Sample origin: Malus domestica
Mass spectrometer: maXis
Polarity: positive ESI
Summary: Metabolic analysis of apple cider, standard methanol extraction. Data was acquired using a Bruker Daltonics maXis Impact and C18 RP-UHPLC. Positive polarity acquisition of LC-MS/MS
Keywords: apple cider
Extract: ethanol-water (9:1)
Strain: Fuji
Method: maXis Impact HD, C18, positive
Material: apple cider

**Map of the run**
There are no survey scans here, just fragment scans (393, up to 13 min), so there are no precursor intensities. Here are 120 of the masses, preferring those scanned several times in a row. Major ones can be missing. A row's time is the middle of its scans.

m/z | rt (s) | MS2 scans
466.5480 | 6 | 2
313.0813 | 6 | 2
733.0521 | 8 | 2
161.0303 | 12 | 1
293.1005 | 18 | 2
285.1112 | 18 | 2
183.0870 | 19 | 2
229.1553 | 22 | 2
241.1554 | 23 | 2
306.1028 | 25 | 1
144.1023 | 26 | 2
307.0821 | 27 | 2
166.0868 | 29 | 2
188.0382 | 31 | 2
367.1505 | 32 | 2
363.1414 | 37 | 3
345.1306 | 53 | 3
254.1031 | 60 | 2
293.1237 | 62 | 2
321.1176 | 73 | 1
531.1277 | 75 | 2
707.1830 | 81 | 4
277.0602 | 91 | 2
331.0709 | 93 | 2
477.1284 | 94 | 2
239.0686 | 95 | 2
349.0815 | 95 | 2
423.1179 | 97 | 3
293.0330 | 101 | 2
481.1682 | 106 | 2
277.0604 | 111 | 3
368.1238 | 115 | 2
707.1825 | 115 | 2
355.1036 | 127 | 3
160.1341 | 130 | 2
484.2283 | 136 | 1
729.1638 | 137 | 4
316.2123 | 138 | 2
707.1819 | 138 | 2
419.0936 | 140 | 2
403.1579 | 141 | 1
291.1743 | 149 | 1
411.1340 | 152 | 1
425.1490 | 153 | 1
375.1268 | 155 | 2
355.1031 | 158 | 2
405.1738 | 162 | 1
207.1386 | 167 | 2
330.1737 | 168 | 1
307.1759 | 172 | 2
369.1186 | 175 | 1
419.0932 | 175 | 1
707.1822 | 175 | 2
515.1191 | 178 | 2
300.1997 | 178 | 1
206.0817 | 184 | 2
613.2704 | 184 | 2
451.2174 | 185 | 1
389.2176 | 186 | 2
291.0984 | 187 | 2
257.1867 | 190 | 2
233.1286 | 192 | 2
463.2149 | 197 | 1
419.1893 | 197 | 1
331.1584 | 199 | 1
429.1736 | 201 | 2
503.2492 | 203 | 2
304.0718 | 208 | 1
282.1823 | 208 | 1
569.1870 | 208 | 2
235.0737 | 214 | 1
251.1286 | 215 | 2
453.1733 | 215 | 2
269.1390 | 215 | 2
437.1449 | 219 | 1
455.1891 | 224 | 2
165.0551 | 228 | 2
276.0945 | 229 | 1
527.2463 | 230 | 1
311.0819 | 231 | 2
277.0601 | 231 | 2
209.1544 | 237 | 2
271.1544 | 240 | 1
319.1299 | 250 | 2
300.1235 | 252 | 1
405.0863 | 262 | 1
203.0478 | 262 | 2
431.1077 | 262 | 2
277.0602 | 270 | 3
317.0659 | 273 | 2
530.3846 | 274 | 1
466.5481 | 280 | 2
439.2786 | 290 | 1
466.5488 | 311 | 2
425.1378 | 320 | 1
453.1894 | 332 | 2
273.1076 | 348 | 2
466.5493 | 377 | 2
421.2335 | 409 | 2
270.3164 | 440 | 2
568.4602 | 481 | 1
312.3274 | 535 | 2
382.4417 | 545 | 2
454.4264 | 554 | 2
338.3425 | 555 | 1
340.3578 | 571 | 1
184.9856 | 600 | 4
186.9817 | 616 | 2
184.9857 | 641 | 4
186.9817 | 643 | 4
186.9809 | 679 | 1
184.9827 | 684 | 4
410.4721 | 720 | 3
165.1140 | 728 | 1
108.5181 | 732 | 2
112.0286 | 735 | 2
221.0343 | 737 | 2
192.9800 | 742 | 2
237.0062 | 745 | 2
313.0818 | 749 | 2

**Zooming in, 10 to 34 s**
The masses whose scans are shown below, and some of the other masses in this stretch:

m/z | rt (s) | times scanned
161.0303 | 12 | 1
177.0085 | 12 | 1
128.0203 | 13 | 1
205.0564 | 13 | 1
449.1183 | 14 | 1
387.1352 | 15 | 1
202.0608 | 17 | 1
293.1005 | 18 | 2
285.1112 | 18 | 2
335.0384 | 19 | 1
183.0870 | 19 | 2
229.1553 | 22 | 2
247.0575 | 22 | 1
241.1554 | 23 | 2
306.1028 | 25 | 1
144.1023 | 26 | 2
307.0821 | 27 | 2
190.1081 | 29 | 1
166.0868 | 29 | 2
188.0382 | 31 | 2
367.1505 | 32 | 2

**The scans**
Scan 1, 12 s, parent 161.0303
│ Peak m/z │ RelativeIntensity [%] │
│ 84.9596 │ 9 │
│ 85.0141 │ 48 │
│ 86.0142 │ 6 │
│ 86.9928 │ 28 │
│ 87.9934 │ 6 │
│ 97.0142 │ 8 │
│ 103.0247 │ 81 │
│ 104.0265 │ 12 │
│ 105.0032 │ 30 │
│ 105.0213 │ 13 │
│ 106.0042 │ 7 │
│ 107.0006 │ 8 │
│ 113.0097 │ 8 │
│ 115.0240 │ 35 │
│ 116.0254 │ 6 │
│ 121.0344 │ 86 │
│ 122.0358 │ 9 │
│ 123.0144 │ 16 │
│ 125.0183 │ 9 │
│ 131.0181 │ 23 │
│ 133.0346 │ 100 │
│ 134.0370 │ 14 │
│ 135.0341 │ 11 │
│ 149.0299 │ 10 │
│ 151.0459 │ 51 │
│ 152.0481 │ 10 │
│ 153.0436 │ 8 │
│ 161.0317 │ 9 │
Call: Probably not a sample metabolite as such: magnesium adduct ion, MgC4H9O5+.

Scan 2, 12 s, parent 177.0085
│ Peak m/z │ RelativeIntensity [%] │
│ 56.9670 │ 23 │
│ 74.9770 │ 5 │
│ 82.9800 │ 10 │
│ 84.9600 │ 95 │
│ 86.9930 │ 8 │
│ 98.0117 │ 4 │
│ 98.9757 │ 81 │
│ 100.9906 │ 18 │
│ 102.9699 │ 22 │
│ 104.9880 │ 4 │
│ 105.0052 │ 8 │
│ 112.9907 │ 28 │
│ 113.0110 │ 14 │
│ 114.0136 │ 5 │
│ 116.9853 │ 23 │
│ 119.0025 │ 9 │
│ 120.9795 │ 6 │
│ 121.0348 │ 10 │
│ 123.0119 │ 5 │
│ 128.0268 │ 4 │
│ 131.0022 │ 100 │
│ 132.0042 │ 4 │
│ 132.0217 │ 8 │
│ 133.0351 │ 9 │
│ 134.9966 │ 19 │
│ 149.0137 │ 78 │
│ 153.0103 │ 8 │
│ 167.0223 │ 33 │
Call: Probably not a sample metabolite as such: calcium adduct ion, CaC4H9O5+.

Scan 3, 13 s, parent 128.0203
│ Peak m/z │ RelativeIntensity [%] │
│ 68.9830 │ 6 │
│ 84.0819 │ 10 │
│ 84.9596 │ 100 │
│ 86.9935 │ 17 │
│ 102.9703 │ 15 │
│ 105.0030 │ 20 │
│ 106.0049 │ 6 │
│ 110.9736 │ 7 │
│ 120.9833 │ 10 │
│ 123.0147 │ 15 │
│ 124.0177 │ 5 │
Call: Reads as inorganic or metal-containing ion. This scan alone may not settle the call.

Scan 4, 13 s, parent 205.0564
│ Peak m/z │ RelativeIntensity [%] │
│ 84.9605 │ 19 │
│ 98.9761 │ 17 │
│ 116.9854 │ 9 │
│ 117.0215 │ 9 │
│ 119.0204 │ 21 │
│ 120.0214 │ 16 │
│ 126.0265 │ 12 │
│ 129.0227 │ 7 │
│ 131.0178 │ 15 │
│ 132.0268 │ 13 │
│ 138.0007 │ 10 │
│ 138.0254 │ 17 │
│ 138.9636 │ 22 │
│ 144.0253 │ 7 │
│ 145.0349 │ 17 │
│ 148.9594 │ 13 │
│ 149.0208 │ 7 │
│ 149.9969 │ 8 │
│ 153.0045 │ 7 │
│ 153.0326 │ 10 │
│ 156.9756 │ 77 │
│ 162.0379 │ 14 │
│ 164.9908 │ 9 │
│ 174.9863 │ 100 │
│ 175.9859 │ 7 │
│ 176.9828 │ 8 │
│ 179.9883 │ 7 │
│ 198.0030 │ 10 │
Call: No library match. No formula scored well. Neutral losses: C2H4O2 to 145.0349.

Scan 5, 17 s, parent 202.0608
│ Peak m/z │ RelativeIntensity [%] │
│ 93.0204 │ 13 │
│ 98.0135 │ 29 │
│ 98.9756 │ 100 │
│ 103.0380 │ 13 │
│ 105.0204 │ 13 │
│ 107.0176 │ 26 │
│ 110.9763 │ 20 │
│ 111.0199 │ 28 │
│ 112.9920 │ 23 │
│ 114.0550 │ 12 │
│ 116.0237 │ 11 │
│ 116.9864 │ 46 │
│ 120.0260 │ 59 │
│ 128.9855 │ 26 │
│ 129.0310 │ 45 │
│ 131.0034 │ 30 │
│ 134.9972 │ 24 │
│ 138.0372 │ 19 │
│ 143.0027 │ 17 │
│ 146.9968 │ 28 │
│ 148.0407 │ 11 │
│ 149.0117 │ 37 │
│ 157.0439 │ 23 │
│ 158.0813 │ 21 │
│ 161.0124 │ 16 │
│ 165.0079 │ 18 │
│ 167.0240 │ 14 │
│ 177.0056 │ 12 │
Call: Probably not a sample metabolite as such: calcium adduct ion, CaC4H15N2O3Na+.

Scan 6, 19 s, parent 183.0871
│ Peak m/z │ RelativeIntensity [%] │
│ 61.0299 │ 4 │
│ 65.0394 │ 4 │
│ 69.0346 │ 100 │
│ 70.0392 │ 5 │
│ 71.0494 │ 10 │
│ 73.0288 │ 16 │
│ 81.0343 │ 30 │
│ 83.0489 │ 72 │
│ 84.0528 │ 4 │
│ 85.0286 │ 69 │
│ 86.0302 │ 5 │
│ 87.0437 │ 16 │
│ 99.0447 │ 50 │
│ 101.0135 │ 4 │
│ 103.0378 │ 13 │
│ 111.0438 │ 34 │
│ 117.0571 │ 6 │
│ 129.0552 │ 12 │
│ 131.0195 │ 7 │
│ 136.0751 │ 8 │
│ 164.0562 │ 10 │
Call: Tentative: Mannitol (C6H14O6, [M+H]+), OCC(O)C(O)C(O)C(O)CO, or a close isomer.
Peak assignments: 69.0346 C4H5O+ | 71.0494 C4H7O+ | 73.0288 C3H5O2+ | 81.0343 C5H5O+ | 83.0489 C5H7O+ | 85.0286 C4H5O2+ | 87.0437 C4H7O2+ | 99.0447 C5H7O2+ | 111.0438 C6H7O2+ | 129.0552 C6H9O3+

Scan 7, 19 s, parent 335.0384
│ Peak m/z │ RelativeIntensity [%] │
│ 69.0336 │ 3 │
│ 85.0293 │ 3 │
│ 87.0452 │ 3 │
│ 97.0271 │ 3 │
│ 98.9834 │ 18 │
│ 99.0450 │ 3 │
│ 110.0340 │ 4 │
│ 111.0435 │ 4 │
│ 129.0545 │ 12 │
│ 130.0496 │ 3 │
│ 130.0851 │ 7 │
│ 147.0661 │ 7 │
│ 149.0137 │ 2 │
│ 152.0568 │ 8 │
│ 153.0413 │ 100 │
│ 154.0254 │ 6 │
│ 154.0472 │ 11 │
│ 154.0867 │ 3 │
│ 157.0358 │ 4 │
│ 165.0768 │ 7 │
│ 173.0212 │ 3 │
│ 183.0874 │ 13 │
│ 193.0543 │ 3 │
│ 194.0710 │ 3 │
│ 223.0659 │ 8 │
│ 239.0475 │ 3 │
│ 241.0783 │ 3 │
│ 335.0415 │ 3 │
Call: Probably not a sample metabolite as such: magnesium adduct ion, MgC11H16O8Cl+.

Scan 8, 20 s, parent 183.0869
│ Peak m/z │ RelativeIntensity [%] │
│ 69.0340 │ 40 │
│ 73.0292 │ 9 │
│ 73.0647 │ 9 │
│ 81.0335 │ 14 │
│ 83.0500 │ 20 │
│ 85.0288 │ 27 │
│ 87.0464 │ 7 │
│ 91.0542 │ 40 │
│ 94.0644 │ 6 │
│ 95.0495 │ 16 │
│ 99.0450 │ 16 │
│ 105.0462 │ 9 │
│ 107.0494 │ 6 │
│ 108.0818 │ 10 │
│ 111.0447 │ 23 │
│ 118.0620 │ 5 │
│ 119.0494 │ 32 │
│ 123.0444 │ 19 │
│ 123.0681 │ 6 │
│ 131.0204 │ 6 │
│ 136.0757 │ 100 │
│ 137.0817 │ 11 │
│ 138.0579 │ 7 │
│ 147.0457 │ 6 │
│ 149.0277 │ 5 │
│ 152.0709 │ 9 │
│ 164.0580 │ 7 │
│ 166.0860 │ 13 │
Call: Composition C6H15O6+; not identified further. Some main peaks are unassigned, so the spectrum may be mixed.

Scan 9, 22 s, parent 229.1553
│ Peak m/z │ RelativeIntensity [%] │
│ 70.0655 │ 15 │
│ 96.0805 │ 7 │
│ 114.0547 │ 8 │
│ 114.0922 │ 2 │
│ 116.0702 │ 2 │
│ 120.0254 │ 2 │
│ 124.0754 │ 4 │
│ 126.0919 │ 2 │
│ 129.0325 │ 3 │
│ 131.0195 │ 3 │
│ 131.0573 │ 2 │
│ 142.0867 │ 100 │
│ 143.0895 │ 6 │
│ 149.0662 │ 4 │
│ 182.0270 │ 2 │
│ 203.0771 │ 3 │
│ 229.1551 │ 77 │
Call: [M]+ of C11H21N2O3; best candidate, uncertain: Tmap, CC(C(=O)N1CCCC1C(=O)[O-])[N+](C)(C)C.
Peak assignments: 70.0655 C4H8N+ | 96.0805 C6H10N+ | 114.0547 C5H8NO2+ | 124.0754 C7H10NO+ | 142.0867 C7H12NO2+ | 229.1551 precursor
Candidates, with the chance of each: Tmap, CC(C(=O)N1CCCC1C(=O)[O-])[N+](C)(C)C as [M]+ 67% | C[N+](C)(C)CCC(=O)N1CCCC1C(=O)O as [M]+ (in silico) 3% | other 30%

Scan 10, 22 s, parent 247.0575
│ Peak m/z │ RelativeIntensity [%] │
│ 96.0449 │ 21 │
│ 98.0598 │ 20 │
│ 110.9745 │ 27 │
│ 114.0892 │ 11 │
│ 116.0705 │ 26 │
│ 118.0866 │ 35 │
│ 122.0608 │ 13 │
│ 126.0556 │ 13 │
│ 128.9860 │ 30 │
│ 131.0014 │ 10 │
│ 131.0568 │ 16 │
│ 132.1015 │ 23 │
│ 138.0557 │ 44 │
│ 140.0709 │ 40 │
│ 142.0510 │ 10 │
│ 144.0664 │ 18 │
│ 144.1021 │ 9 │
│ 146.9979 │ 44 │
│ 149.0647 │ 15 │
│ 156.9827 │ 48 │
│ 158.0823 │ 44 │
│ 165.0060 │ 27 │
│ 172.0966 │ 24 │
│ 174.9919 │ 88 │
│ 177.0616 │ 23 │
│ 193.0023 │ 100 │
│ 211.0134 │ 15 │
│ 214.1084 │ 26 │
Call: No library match. No formula scored well. Low-mass fragments fit 144.0664 C6H10NO3+, 142.0510 C6H8NO3+, 118.0866 C5H12NO2+, 116.0705 C5H10NO2+.

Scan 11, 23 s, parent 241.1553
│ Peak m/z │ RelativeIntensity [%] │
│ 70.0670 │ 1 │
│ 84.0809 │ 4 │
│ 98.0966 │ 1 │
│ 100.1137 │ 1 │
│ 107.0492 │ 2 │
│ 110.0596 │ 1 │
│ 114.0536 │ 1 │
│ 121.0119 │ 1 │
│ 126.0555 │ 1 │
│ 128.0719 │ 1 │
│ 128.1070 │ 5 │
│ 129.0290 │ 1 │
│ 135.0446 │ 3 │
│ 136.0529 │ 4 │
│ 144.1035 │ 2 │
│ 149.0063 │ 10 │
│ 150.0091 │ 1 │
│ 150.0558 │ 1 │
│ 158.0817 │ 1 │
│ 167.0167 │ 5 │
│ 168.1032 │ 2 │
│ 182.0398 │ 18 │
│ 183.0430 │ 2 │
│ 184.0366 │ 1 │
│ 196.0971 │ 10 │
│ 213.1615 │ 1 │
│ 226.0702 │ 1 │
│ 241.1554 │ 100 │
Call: Composition C12H21N2O3+; not identified further. This scan alone may not settle the call.

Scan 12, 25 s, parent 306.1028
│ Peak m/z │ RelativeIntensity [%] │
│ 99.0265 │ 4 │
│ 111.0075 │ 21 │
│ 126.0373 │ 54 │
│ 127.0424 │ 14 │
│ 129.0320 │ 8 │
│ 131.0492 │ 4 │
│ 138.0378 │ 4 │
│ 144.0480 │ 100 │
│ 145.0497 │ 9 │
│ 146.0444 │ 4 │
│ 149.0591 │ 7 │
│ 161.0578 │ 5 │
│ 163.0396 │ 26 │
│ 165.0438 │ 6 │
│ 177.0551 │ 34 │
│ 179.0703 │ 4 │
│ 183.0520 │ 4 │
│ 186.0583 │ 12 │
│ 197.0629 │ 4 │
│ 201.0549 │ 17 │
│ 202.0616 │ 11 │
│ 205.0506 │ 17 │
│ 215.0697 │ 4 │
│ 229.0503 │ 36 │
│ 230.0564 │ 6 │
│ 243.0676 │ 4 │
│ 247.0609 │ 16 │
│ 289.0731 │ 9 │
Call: C12H20NO6S+; most likely C12H19NO6S as [M+H]+. No structure assigned. This scan alone may not settle the call.
Peak assignments: 99.0265 C5H7S+ | 111.0075 C5H3O3+ | 126.0373 C6H8NS+ | 131.0492 C9H7O+ | 138.0378 C7H8NS+ | 144.0480 C6H10NOS+ | 146.0444 C5H8NO4+ | 149.0591 C9H9O2+ | 163.0396 C9H7O3+ | 177.0551 C10H9O3+ | 179.0703 C10H11O3+ | 186.0583 C8H12NO2S+ | 197.0629 C10H13O2S+ | 201.0549 C12H9O3+ | 202.0616 C12H10O3+• | 205.0506 C11H9O4+ | 243.0676 C11H15O4S+ | 289.0731 C12H17O6S+
Candidates for C12H19NO6S [M+H]+, with the chance of each: Cc1ncsc1CCOC1OC(CO)C(O)C(O)C1O (in silico) 15% | other 85%

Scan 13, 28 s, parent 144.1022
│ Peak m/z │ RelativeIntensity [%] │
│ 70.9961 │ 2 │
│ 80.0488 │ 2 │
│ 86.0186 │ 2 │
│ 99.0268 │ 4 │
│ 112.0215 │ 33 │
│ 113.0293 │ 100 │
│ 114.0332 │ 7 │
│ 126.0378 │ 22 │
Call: Composition C7H14NO2+; not identified further. Some main peaks are unassigned, so the spectrum may be mixed.

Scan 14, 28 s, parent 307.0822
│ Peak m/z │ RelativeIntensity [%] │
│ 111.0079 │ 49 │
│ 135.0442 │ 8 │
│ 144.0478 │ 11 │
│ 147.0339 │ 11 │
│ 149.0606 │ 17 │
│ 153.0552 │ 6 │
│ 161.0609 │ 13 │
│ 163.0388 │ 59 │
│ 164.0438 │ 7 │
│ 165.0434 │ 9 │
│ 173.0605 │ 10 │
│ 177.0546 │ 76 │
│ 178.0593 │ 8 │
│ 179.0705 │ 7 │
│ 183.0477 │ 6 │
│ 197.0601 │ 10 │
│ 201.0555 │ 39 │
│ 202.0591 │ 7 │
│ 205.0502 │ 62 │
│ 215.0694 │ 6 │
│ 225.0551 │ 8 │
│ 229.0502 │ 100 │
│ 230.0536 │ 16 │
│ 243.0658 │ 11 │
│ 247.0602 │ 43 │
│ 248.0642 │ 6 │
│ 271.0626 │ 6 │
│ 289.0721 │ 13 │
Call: Composition C15H15O7+; not identified further.
Peak assignments: 111.0079 C5H3O3+ | 135.0442 C8H7O2+ | 149.0606 C9H9O2+ | 153.0552 C8H9O3+ | 161.0609 C10H9O2+ | 163.0388 C9H7O3+ | 173.0605 C11H9O2+ | 177.0546 C10H9O3+ | 179.0705 C10H11O3+ | 197.0601 C13H9O2+ | 201.0555 C12H9O3+ | 205.0502 C11H9O4+ | 225.0551 C14H9O3+ | 229.0502 C13H9O4+ | 243.0658 C14H11O4+ | 247.0602 C13H11O5+ | 271.0626 C15H11O5+ | 289.0721 C15H13O6+

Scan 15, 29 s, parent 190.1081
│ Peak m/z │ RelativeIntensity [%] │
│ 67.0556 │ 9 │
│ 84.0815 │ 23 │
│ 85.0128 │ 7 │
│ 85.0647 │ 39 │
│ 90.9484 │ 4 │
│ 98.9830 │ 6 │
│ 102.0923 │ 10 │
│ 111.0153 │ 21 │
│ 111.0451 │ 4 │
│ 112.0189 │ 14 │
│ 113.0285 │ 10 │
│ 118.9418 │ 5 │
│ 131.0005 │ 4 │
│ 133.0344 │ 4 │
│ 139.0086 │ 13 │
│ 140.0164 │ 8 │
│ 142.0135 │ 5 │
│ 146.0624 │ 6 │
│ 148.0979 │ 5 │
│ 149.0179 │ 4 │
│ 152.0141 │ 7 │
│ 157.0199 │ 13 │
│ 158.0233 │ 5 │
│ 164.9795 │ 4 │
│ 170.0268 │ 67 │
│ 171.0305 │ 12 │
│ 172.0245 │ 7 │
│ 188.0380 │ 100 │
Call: Composition C8H16NO4+; not identified further. Some main peaks are unassigned, so the spectrum may be mixed.

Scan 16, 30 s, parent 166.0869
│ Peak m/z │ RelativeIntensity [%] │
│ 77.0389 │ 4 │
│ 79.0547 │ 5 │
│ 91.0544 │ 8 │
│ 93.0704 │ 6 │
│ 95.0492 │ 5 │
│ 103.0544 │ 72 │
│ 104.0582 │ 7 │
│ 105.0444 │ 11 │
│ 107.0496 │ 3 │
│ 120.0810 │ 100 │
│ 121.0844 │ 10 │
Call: Level 2: Phenylalanine | C9H11NO2 | [M+H]+ | NC(Cc1ccccc1)C(=O)O.
Peak assignments: 79.0547 C6H7+ from *c1ccccc1 | 91.0544 C7H7+ benzyl/tropylium | 93.0704 C7H9+ from *Cc1ccccc1 | 95.0492 C6H7O+ | 103.0544 C8H7+ | 120.0810 C8H10N+ phenylalanine immonium

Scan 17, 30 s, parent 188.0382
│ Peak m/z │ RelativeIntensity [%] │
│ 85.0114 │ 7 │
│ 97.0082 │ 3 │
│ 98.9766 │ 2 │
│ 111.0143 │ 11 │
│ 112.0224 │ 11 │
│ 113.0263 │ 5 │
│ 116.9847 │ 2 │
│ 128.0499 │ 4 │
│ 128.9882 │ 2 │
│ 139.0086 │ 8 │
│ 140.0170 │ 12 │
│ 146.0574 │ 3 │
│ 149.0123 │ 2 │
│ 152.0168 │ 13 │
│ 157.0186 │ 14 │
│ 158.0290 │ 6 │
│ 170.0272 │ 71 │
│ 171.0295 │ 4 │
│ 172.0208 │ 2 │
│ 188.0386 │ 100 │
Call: C7H10NO3S+; most likely C7H9NO3S as [M+H]+. No structure assigned.
Peak assignments: 85.0114 C4H5S+ | 111.0143 C5H5NS+• | 112.0224 C5H6NS+ | 139.0086 C6H5NOS+• | 140.0170 C6H6NOS+ | 152.0168 C7H6NOS+ | 157.0186 C6H7NO2S+• | 170.0272 C7H8NO2S+ | 188.0386 precursor
Candidates for C7H9NO3S [M+H]+, with the chance of each: 5-(2-hydroxyethyl)-4-methyl-1,3-thiazole-2-carboxylic acid, Cc1nc(C(=O)O)sc1CCO 18% | Nc1sc(CCO)cc1C(=O)O (in silico) 3% | other 79%

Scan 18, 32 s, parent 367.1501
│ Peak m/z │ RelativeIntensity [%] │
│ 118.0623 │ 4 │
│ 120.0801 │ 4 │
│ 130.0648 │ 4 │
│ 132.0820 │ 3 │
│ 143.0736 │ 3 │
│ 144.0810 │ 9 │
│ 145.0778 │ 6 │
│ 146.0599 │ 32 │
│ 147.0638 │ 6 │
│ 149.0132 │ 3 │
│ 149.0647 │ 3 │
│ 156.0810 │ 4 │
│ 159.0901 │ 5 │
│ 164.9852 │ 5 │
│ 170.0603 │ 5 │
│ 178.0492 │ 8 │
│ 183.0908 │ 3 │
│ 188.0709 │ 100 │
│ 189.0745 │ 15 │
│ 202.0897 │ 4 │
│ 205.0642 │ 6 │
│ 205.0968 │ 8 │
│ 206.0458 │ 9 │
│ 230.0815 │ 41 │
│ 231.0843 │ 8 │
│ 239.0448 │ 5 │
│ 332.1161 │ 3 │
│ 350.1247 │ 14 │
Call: C17H23N2O7+; most likely C17H22N2O7 as [M+H]+. No structure assigned.
Peak assignments: 120.0801 C8H10N+ | 144.0810 C10H10N+ | 146.0599 C9H8NO+ | 156.0810 C11H10N+ | 170.0603 C11H8NO+ | 178.0492 C9H8NO3+ | 188.0709 C11H10NO2+ | 205.0642 C15H9O+ | 205.0968 C11H13N2O2+ | 206.0458 C10H8NO4+ | 230.0815 C13H12NO3+ | 350.1247 C17H20NO7+
Candidates for C17H22N2O7 [M+H]+, with the chance of each: Tryptophan 2-C-mannoside, NC(Cc1c(C2OC(CO)C(O)C(O)C2O)[nH]c2ccccc12)C(=O)O 29% | 1-beta-D-Glucopyranosyl-L-tryptophan, NC(Cc1cn(C2OC(CO)C(O)C(O)C2O)c2ccccc12)C(=O)O 9% | NC(Cc1c[nH]c2ccccc12)C(=O)OC1C(O)OC(CO)C(O)C1O 4% | other 58%

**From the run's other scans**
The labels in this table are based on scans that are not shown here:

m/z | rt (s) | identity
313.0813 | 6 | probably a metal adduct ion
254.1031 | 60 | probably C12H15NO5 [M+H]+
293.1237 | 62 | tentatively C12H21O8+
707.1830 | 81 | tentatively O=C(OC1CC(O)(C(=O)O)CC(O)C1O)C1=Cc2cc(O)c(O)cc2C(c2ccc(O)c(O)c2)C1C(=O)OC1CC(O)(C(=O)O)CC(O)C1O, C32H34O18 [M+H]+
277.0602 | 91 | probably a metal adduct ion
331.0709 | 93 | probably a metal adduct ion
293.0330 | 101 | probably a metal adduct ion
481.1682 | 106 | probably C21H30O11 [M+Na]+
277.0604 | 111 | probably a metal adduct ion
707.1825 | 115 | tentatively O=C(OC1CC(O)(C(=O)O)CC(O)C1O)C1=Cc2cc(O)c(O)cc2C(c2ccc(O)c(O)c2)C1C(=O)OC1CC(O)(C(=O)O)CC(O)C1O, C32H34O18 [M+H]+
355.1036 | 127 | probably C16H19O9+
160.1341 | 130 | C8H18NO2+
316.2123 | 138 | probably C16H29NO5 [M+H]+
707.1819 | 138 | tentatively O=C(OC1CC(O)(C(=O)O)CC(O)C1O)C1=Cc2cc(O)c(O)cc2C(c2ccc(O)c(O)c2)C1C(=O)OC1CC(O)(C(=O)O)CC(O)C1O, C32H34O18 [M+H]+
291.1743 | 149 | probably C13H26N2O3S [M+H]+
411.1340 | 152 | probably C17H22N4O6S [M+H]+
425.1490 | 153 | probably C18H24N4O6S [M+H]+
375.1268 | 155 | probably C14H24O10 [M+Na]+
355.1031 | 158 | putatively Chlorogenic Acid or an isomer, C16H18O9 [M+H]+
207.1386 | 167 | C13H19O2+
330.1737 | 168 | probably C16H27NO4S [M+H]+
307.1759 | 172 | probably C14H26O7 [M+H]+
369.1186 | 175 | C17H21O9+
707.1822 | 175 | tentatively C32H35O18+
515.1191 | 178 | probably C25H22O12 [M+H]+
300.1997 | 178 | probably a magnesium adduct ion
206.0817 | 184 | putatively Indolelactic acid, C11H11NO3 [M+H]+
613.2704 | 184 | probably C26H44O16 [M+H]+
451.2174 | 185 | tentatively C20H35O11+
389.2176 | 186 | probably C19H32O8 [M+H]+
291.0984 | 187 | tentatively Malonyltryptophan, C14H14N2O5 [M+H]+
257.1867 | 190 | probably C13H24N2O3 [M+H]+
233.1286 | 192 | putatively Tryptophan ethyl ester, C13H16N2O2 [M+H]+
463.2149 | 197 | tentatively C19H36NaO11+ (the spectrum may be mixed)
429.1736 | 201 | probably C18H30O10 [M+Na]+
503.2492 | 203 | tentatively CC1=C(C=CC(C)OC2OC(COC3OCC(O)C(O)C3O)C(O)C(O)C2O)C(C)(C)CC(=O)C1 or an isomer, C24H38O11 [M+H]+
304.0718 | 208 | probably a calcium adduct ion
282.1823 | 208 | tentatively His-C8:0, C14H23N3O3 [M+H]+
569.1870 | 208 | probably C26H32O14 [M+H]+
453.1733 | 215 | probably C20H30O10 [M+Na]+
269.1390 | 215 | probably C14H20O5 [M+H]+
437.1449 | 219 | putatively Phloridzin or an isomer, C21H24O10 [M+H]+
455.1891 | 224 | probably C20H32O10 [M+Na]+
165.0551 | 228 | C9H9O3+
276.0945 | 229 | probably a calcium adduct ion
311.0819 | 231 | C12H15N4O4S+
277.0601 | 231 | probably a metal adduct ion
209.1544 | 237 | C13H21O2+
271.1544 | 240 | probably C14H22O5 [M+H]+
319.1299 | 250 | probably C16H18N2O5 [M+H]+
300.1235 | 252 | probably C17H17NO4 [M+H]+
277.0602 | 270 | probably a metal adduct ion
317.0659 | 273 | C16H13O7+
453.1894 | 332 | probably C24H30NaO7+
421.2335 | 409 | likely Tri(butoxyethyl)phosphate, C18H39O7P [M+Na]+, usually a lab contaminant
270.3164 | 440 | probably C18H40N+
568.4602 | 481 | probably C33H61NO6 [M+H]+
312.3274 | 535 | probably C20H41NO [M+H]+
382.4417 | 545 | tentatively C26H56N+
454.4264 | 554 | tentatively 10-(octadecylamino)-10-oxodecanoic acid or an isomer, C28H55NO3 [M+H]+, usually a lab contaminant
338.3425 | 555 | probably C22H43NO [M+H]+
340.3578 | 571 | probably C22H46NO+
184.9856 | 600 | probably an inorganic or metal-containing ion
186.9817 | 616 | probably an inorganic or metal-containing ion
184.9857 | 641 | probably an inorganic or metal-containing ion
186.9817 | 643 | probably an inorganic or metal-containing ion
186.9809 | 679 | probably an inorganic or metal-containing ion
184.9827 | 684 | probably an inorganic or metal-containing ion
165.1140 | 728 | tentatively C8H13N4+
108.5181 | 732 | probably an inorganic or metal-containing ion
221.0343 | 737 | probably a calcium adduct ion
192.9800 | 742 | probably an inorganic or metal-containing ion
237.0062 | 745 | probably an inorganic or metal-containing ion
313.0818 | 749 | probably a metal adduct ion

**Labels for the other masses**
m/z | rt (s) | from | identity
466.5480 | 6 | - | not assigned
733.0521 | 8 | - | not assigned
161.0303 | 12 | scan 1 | probably a magnesium adduct ion
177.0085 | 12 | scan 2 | probably a calcium adduct ion
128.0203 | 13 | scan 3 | probably an inorganic or metal-containing ion
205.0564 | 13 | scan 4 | not assigned
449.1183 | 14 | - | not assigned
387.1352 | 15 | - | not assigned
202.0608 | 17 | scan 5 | probably a calcium adduct ion
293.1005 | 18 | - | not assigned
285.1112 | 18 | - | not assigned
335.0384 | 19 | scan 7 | probably a magnesium adduct ion
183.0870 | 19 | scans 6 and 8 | tentatively Mannitol or an isomer, C6H14O6 [M+H]+
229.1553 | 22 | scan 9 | tentatively Tmap, C11H21N2O3 [M]+
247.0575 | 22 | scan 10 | not assigned
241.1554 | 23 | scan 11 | probably C12H21N2O3+
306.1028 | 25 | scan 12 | probably C12H19NO6S [M+H]+
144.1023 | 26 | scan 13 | probably C7H14NO2+ (the spectrum may be mixed)
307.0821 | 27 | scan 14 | C15H15O7+
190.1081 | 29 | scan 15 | probably C8H16NO4+ (the spectrum may be mixed)
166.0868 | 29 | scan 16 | putatively Phenylalanine, C9H11NO2 [M+H]+
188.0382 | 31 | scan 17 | probably C7H9NO3S [M+H]+
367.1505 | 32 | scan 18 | probably C17H22N2O7 [M+H]+
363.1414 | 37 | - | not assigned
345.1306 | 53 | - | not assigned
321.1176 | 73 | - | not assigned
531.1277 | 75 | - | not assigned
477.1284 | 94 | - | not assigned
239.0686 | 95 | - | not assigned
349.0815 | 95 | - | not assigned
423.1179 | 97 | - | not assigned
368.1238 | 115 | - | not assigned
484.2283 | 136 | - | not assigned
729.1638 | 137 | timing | probably [M+Na]+ of the molecule that gives 707.1819 (C32H34O18)
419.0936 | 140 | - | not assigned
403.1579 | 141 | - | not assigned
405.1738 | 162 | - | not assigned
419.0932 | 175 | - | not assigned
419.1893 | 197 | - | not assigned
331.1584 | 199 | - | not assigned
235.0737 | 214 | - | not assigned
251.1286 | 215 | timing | probably [M+H-H2O]+ of the molecule that gives 269.1390 (C14H20O5)
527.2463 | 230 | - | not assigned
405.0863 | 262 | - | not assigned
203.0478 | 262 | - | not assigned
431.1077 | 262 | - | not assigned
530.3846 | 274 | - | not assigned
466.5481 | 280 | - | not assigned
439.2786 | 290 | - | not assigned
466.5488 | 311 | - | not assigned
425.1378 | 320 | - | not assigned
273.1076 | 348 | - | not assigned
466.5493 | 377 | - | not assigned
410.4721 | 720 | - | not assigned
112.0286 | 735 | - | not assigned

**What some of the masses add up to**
- At 138 s, 2 masses probably come from one molecule, tentatively O=C(OC1CC(O)(C(=O)O)CC(O)C1O)C1=Cc2cc(O)c(O)cc2C(c2ccc(O)c(O)c2)C1C(=O)OC1CC(O)(C(=O)O)CC(O)C1O (C32H34O18): 707.1819 [M+H]+ and 729.1638 [M+Na]+.
- At 215 s, 2 masses probably come from one molecule, C14H20O5: 269.1390 [M+H]+ and 251.1286 [M+H-H2O]+.